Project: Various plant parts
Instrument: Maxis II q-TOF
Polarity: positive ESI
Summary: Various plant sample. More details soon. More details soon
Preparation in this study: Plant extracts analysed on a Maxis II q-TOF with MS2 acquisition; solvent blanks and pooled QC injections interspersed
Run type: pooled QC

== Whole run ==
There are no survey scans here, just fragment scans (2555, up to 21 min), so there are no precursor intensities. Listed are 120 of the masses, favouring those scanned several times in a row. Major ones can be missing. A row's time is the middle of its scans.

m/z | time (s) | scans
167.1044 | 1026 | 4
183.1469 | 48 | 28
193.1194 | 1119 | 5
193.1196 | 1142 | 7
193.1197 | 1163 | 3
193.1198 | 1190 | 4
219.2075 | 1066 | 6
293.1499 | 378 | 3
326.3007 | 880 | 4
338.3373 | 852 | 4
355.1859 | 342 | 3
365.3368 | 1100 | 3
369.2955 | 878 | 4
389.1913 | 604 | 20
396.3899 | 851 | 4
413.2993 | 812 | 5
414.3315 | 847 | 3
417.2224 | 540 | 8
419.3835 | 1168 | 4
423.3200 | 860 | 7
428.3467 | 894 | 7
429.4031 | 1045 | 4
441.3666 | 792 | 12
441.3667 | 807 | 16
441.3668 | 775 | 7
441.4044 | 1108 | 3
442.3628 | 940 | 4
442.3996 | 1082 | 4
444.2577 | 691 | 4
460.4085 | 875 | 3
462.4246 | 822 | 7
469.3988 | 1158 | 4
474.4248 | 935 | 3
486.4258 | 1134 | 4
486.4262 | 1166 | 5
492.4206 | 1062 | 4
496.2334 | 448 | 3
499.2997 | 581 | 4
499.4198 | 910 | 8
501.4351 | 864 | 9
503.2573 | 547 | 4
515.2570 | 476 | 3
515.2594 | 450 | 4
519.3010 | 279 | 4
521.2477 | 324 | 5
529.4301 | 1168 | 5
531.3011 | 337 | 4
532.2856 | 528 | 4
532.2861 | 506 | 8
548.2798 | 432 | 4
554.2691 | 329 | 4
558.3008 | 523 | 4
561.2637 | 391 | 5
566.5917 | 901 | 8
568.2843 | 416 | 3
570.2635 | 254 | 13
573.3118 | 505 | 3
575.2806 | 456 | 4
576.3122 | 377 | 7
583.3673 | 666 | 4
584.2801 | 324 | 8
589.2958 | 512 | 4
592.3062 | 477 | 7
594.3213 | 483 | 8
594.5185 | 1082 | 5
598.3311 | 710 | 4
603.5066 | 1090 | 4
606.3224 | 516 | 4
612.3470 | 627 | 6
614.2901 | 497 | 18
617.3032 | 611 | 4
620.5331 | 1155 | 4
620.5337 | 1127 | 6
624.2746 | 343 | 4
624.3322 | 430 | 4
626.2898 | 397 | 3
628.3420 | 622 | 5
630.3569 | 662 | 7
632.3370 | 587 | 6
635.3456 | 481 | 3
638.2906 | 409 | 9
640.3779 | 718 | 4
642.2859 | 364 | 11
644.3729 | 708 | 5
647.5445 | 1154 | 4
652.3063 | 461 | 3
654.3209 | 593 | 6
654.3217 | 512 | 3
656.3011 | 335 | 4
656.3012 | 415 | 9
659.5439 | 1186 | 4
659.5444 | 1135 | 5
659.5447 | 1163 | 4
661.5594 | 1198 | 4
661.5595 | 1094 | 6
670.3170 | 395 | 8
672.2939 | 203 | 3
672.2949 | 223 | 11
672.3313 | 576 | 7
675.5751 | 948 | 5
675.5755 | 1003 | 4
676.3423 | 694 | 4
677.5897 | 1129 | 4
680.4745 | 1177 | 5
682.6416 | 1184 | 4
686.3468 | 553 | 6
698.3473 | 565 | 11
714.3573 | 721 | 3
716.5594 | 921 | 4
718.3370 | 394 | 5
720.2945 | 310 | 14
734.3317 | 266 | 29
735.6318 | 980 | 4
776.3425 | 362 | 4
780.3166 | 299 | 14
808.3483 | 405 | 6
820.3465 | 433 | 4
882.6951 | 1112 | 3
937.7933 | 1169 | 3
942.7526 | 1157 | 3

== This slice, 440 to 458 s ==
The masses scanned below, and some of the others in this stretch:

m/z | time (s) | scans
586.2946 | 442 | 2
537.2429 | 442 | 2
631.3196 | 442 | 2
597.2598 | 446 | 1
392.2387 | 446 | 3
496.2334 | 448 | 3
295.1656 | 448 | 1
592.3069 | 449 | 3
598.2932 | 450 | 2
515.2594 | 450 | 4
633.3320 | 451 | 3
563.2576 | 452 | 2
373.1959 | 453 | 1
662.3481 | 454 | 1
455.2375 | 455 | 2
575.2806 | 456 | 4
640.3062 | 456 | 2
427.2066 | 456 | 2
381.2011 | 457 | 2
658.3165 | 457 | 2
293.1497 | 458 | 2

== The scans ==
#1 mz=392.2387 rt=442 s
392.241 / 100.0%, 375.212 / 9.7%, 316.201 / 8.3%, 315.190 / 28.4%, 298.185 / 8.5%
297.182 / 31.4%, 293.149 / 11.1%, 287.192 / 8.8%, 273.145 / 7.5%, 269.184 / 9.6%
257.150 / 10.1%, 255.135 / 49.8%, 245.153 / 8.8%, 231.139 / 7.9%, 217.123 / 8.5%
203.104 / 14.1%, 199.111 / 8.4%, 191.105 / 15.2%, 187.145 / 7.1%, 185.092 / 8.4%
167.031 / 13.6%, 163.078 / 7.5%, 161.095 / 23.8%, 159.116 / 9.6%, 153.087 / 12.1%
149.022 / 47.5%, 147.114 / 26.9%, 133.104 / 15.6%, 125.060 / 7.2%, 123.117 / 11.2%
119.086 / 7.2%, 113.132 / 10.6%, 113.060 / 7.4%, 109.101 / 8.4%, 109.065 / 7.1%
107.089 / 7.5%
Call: Precursor loses NH3 to 375.212. Likely formula C22H30O5 ([M+NH4]+, ion C22H34NO5+). A better scan would help confirm this. Confidence 0.83.

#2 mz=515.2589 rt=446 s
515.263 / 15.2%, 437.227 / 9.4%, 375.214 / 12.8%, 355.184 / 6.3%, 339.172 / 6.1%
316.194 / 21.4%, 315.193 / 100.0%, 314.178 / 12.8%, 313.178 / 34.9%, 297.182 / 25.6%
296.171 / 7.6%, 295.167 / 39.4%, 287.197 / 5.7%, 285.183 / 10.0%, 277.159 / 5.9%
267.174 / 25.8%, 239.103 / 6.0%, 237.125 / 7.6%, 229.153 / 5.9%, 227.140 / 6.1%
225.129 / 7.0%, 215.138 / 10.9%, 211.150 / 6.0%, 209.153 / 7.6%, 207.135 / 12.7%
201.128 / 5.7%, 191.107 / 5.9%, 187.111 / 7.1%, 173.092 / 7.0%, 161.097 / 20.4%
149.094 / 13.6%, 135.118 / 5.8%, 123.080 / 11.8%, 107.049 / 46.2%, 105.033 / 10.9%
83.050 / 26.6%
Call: Ion formula probably C29H39O8+. A better scan would help confirm this. Confidence 0.77.

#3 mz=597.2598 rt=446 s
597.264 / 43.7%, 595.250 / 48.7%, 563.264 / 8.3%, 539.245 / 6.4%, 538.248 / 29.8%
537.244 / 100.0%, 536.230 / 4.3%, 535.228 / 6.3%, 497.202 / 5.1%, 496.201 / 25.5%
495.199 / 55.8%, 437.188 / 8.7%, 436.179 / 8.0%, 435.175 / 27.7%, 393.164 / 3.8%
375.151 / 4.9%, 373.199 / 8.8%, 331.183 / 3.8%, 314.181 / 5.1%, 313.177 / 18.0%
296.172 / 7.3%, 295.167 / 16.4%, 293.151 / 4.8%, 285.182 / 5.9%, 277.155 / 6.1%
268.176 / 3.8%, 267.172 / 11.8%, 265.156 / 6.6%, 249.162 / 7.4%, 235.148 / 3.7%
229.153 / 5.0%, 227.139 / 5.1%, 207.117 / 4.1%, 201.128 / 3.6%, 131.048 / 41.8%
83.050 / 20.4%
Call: Likely formula C31H42O10 ([M+Na]+, ion C31H42NaO10+). Another ion of the same compound would help confirm this. Confidence 0.78.

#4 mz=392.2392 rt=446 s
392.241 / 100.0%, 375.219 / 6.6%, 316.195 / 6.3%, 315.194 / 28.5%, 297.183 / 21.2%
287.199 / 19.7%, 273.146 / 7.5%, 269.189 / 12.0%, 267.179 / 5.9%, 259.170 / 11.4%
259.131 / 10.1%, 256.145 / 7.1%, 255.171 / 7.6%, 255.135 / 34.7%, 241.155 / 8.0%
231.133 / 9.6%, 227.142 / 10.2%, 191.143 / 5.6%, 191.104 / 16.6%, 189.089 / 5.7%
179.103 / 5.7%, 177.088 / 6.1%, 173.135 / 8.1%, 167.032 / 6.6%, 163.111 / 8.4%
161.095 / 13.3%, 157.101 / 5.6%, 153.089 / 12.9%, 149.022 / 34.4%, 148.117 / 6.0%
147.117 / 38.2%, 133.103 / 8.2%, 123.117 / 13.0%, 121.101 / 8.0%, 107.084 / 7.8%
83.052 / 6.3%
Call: Fragment formulas: 315.194 C20H27O3+, 297.183 C20H25O2+, 287.199 C19H27O2+, 191.104 C12H15O2+, 149.022 C8H5O3+, 147.117 C11H15+. Ion formula probably C22H34NO5+. Confidence 0.61.

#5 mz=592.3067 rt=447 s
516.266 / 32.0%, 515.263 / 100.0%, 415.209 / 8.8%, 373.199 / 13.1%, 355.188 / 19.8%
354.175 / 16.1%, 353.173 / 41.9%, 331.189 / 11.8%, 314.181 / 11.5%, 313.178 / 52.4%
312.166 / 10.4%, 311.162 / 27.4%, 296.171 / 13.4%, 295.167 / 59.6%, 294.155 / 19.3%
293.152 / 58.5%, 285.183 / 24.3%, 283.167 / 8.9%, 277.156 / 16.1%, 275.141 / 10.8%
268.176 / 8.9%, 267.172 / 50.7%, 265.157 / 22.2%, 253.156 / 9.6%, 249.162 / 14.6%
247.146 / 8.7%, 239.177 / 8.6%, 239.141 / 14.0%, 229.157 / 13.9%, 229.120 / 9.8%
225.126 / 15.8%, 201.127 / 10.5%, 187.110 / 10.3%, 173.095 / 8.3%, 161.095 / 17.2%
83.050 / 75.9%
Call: Appears at about the same time as scan 3, and together they fit one molecule, C31H42O10, as [M+Na]+ there and [M+NH4]+ here. The ion is then C31H46NO10+.

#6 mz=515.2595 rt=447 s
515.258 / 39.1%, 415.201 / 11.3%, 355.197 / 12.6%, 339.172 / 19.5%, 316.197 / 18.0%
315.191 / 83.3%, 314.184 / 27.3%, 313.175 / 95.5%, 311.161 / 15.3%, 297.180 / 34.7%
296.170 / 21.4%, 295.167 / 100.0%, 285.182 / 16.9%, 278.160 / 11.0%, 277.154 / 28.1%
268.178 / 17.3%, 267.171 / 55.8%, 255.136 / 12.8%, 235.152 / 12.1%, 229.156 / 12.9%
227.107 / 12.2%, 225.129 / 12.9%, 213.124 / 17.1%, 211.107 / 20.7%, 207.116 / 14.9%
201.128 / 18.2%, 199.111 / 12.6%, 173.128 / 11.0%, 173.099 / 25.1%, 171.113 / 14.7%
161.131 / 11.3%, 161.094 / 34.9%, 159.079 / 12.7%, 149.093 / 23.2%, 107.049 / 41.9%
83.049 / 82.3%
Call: Ion formula probably C29H39O8+. A better scan would help confirm this. Confidence 0.78.

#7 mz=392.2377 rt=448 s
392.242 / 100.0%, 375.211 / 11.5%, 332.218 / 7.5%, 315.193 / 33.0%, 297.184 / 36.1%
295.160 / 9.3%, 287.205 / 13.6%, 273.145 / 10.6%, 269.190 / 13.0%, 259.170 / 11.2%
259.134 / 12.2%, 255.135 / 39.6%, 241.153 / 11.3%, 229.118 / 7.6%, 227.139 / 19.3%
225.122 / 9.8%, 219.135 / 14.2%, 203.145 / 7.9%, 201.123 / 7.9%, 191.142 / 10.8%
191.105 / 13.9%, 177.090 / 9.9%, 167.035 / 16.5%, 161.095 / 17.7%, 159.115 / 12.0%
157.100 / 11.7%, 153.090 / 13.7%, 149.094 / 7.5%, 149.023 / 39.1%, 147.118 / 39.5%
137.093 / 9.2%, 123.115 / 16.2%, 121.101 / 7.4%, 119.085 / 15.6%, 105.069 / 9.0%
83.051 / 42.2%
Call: Precursor loses NH3 to 375.211, C2H4O2 to 332.218. Low-mass fragments fit 83.051 C5H7O+. Formula candidates: C21H34N3O2S+, score 0.15. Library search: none.

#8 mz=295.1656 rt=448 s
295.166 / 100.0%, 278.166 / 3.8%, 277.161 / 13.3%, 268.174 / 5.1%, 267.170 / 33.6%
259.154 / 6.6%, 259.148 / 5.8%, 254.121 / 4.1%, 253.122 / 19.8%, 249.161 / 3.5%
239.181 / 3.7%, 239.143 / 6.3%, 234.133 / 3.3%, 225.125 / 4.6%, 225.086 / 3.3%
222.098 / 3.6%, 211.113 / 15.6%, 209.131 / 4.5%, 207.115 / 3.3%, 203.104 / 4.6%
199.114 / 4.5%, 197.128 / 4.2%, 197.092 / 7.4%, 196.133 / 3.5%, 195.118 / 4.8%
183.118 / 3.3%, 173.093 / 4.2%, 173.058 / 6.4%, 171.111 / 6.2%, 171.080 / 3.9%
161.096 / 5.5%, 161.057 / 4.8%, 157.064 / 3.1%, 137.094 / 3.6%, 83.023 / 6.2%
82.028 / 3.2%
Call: Precursor loses CO to 267.170, CH2O2 to 249.161. Ion formula probably C20H23O2+. A better scan would help confirm this. Confidence 0.82.

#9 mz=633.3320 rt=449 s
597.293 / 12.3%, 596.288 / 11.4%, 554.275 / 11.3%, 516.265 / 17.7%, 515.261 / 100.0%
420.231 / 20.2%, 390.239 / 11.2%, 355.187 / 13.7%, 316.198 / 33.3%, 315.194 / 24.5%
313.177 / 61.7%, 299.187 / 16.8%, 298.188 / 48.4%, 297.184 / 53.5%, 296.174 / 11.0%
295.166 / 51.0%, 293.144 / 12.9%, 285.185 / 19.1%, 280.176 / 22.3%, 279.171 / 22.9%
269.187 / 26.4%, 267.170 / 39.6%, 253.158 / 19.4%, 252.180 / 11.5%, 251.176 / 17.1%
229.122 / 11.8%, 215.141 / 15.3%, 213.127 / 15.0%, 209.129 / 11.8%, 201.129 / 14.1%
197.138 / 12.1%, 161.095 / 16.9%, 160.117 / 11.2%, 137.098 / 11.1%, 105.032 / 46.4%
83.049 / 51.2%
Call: Ion formula probably C33H49N2O10+. Another ion of the same compound would help confirm this. Confidence 0.72.

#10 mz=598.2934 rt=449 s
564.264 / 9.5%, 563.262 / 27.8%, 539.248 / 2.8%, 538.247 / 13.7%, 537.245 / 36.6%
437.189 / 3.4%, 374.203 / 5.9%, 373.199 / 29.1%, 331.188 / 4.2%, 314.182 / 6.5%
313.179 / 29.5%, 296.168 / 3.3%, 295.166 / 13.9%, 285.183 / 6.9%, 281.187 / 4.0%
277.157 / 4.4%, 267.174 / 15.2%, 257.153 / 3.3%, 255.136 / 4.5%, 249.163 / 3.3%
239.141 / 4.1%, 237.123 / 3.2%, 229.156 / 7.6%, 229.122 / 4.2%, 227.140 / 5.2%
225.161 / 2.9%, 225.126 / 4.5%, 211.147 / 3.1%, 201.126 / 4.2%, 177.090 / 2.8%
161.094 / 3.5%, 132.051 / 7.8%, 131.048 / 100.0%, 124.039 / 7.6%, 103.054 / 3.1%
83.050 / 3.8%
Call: Likely formula C33H40O9 ([M+NH4]+, ion C33H44NO9+). A better scan would help confirm this. Confidence 0.83.

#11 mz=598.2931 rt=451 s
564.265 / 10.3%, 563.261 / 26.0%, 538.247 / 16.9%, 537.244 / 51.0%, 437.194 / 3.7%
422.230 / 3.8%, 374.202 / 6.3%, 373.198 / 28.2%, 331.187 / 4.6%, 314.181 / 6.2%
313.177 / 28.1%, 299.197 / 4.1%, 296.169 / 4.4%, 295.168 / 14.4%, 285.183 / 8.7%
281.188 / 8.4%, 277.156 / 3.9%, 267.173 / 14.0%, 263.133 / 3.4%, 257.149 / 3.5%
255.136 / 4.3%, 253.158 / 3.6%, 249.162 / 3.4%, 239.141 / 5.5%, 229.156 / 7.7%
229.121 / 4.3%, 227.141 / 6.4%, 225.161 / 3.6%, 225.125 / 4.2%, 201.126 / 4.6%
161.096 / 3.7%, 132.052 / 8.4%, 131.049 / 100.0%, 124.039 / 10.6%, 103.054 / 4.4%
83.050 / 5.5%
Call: Likely formula C33H40O9 ([M+NH4]+, ion C33H44NO9+). A better scan would help confirm this. Confidence 0.85.

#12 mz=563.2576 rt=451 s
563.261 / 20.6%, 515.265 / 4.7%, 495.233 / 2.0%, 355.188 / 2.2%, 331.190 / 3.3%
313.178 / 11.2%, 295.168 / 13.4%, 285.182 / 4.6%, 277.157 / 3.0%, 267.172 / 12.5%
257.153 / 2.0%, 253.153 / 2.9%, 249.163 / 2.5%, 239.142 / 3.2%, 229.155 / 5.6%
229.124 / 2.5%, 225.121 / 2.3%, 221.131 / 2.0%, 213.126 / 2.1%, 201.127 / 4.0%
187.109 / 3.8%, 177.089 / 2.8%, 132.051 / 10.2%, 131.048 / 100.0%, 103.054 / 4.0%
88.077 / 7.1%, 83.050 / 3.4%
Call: Elutes with scan 10, and the two masses fit one molecule, C33H40O9, as [M+NH4]+ there and [M+H-H2O]+ here. The ion is then C33H39O8+.

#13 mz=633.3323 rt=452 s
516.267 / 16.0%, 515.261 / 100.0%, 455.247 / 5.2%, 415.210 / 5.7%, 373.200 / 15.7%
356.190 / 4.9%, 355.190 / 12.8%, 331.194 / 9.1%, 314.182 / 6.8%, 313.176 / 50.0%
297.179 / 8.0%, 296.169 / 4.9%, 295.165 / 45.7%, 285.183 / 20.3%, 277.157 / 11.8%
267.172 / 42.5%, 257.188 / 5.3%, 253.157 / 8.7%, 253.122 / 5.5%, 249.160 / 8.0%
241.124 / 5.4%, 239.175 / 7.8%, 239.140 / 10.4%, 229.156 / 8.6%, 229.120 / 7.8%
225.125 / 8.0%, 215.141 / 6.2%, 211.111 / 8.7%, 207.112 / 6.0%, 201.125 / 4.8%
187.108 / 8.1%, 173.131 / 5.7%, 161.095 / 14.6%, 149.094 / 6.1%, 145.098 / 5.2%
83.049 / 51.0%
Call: Ion formula probably C33H49N2O10+. Another ion of the same compound would help confirm this. Confidence 0.70.

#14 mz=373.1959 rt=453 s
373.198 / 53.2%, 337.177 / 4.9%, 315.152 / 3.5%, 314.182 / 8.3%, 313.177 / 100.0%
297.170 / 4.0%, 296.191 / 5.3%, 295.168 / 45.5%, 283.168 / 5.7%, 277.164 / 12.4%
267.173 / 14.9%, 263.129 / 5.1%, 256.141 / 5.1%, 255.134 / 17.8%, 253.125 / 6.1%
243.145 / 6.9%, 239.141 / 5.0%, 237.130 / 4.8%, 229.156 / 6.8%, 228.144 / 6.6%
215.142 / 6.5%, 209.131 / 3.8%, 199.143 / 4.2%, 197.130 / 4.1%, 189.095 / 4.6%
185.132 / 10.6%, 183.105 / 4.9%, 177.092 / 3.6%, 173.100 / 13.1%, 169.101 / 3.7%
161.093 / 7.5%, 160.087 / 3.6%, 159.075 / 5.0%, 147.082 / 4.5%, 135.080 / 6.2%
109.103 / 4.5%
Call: Precursor loses C2H4O2 to 313.177. Formula candidates: C17H29N2O7+, score 0.12. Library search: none.

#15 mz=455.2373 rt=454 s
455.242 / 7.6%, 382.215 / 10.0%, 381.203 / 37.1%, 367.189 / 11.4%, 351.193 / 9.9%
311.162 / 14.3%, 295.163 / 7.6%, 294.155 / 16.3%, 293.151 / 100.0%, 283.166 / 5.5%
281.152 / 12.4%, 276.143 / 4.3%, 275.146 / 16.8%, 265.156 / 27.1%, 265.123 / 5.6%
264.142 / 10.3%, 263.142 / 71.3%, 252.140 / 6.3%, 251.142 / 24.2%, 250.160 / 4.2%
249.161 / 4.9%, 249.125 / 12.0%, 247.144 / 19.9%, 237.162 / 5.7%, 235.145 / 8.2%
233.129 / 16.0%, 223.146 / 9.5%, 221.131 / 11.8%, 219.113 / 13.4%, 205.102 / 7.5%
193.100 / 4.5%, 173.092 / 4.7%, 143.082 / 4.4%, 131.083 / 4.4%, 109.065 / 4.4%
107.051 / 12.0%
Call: Formula candidates: C26H35N2O3S+, score 0.12. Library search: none.

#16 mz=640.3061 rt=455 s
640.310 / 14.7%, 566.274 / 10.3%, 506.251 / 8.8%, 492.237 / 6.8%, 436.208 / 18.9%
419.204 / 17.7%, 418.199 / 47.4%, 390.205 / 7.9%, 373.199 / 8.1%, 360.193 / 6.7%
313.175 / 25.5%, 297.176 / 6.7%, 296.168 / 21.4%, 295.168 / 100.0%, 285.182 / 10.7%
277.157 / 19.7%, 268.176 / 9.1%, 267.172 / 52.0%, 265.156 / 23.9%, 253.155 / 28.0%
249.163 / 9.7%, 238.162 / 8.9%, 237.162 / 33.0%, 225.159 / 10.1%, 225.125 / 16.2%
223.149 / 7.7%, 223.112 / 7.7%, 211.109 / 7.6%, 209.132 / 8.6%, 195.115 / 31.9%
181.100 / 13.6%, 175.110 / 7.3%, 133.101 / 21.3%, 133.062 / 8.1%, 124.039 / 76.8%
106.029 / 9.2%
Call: Peaks explained: 295.168 C20H23O2+, 124.039 C6H6NO2+. Likely formula C35H45NO10 ([M+H]+, ion C35H46NO10+). Confidence 0.96. Likely class: Carboxylic acids and derivatives.

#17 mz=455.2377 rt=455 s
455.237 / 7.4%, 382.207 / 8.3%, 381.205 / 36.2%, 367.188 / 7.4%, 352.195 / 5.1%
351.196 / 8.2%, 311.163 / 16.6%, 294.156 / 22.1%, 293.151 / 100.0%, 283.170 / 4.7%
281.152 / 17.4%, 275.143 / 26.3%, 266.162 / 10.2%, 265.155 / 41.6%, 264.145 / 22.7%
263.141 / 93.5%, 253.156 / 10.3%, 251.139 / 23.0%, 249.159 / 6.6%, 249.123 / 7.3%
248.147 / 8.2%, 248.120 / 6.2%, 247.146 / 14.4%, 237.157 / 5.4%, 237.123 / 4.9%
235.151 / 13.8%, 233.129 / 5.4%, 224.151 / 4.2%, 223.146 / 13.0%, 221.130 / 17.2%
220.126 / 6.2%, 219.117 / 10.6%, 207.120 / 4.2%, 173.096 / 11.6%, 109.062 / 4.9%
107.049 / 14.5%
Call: Formula candidates: C20H40O9P+, score 0.12. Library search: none.

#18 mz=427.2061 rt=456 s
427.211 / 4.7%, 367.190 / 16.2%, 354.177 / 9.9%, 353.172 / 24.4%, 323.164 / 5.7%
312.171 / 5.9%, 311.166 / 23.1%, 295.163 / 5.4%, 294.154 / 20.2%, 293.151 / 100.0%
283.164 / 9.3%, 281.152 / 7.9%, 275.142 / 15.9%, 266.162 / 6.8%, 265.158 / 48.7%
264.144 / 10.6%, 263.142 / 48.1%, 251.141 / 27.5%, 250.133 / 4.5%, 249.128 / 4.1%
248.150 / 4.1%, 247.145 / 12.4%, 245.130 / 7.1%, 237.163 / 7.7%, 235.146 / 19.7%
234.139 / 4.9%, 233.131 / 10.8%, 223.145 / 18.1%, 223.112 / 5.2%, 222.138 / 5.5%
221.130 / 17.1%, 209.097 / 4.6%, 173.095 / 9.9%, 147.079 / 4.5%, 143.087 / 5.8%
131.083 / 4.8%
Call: Fragment formulas: 353.172 C22H25O4+, 311.166 C20H23O3+, 293.151 C20H21O2+, 265.158 C19H21O+, 263.142 C19H19O+, 251.141 C18H19O+. Ion formula C25H31O6+; adduct and structure open. Confidence 0.97.

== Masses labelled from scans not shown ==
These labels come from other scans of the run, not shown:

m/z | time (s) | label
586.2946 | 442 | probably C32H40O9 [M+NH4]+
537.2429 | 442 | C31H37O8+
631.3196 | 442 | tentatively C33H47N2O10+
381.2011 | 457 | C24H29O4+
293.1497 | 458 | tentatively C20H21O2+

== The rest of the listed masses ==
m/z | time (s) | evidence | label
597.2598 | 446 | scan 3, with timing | probably [M+Na]+ of the molecule that gives 592.3069 (C31H42O10)
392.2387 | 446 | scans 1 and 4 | probably C22H30O5 [M+NH4]+
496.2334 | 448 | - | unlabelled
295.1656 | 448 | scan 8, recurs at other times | tentatively C20H23O2+ (perhaps background, or a peak's tail)
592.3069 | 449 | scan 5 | probably C31H42O10 [M+NH4]+
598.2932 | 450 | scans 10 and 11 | probably C33H40O9 [M+NH4]+
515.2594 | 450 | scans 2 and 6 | tentatively C29H39O8+
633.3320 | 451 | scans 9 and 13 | tentatively C33H49N2O10+
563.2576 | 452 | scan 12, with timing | probably [M+H-H2O]+ of the molecule that gives 598.2932 (C33H40O9)
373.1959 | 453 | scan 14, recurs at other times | unlabelled (perhaps background, or a peak's tail)
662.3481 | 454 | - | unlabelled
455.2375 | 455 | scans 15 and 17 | unlabelled
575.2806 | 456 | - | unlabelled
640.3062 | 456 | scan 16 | probably C35H45NO10 [M+H]+
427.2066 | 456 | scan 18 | C25H31O6+
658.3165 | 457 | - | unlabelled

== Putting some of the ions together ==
- At 449 s, 2 masses probably come from one molecule, C31H42O10: 592.3069 [M+NH4]+ and 597.2598 [M+Na]+.
- At 450 s, 2 masses probably come from one molecule, C33H40O9: 598.2932 [M+NH4]+ and 563.2576 [M+H-H2O]+.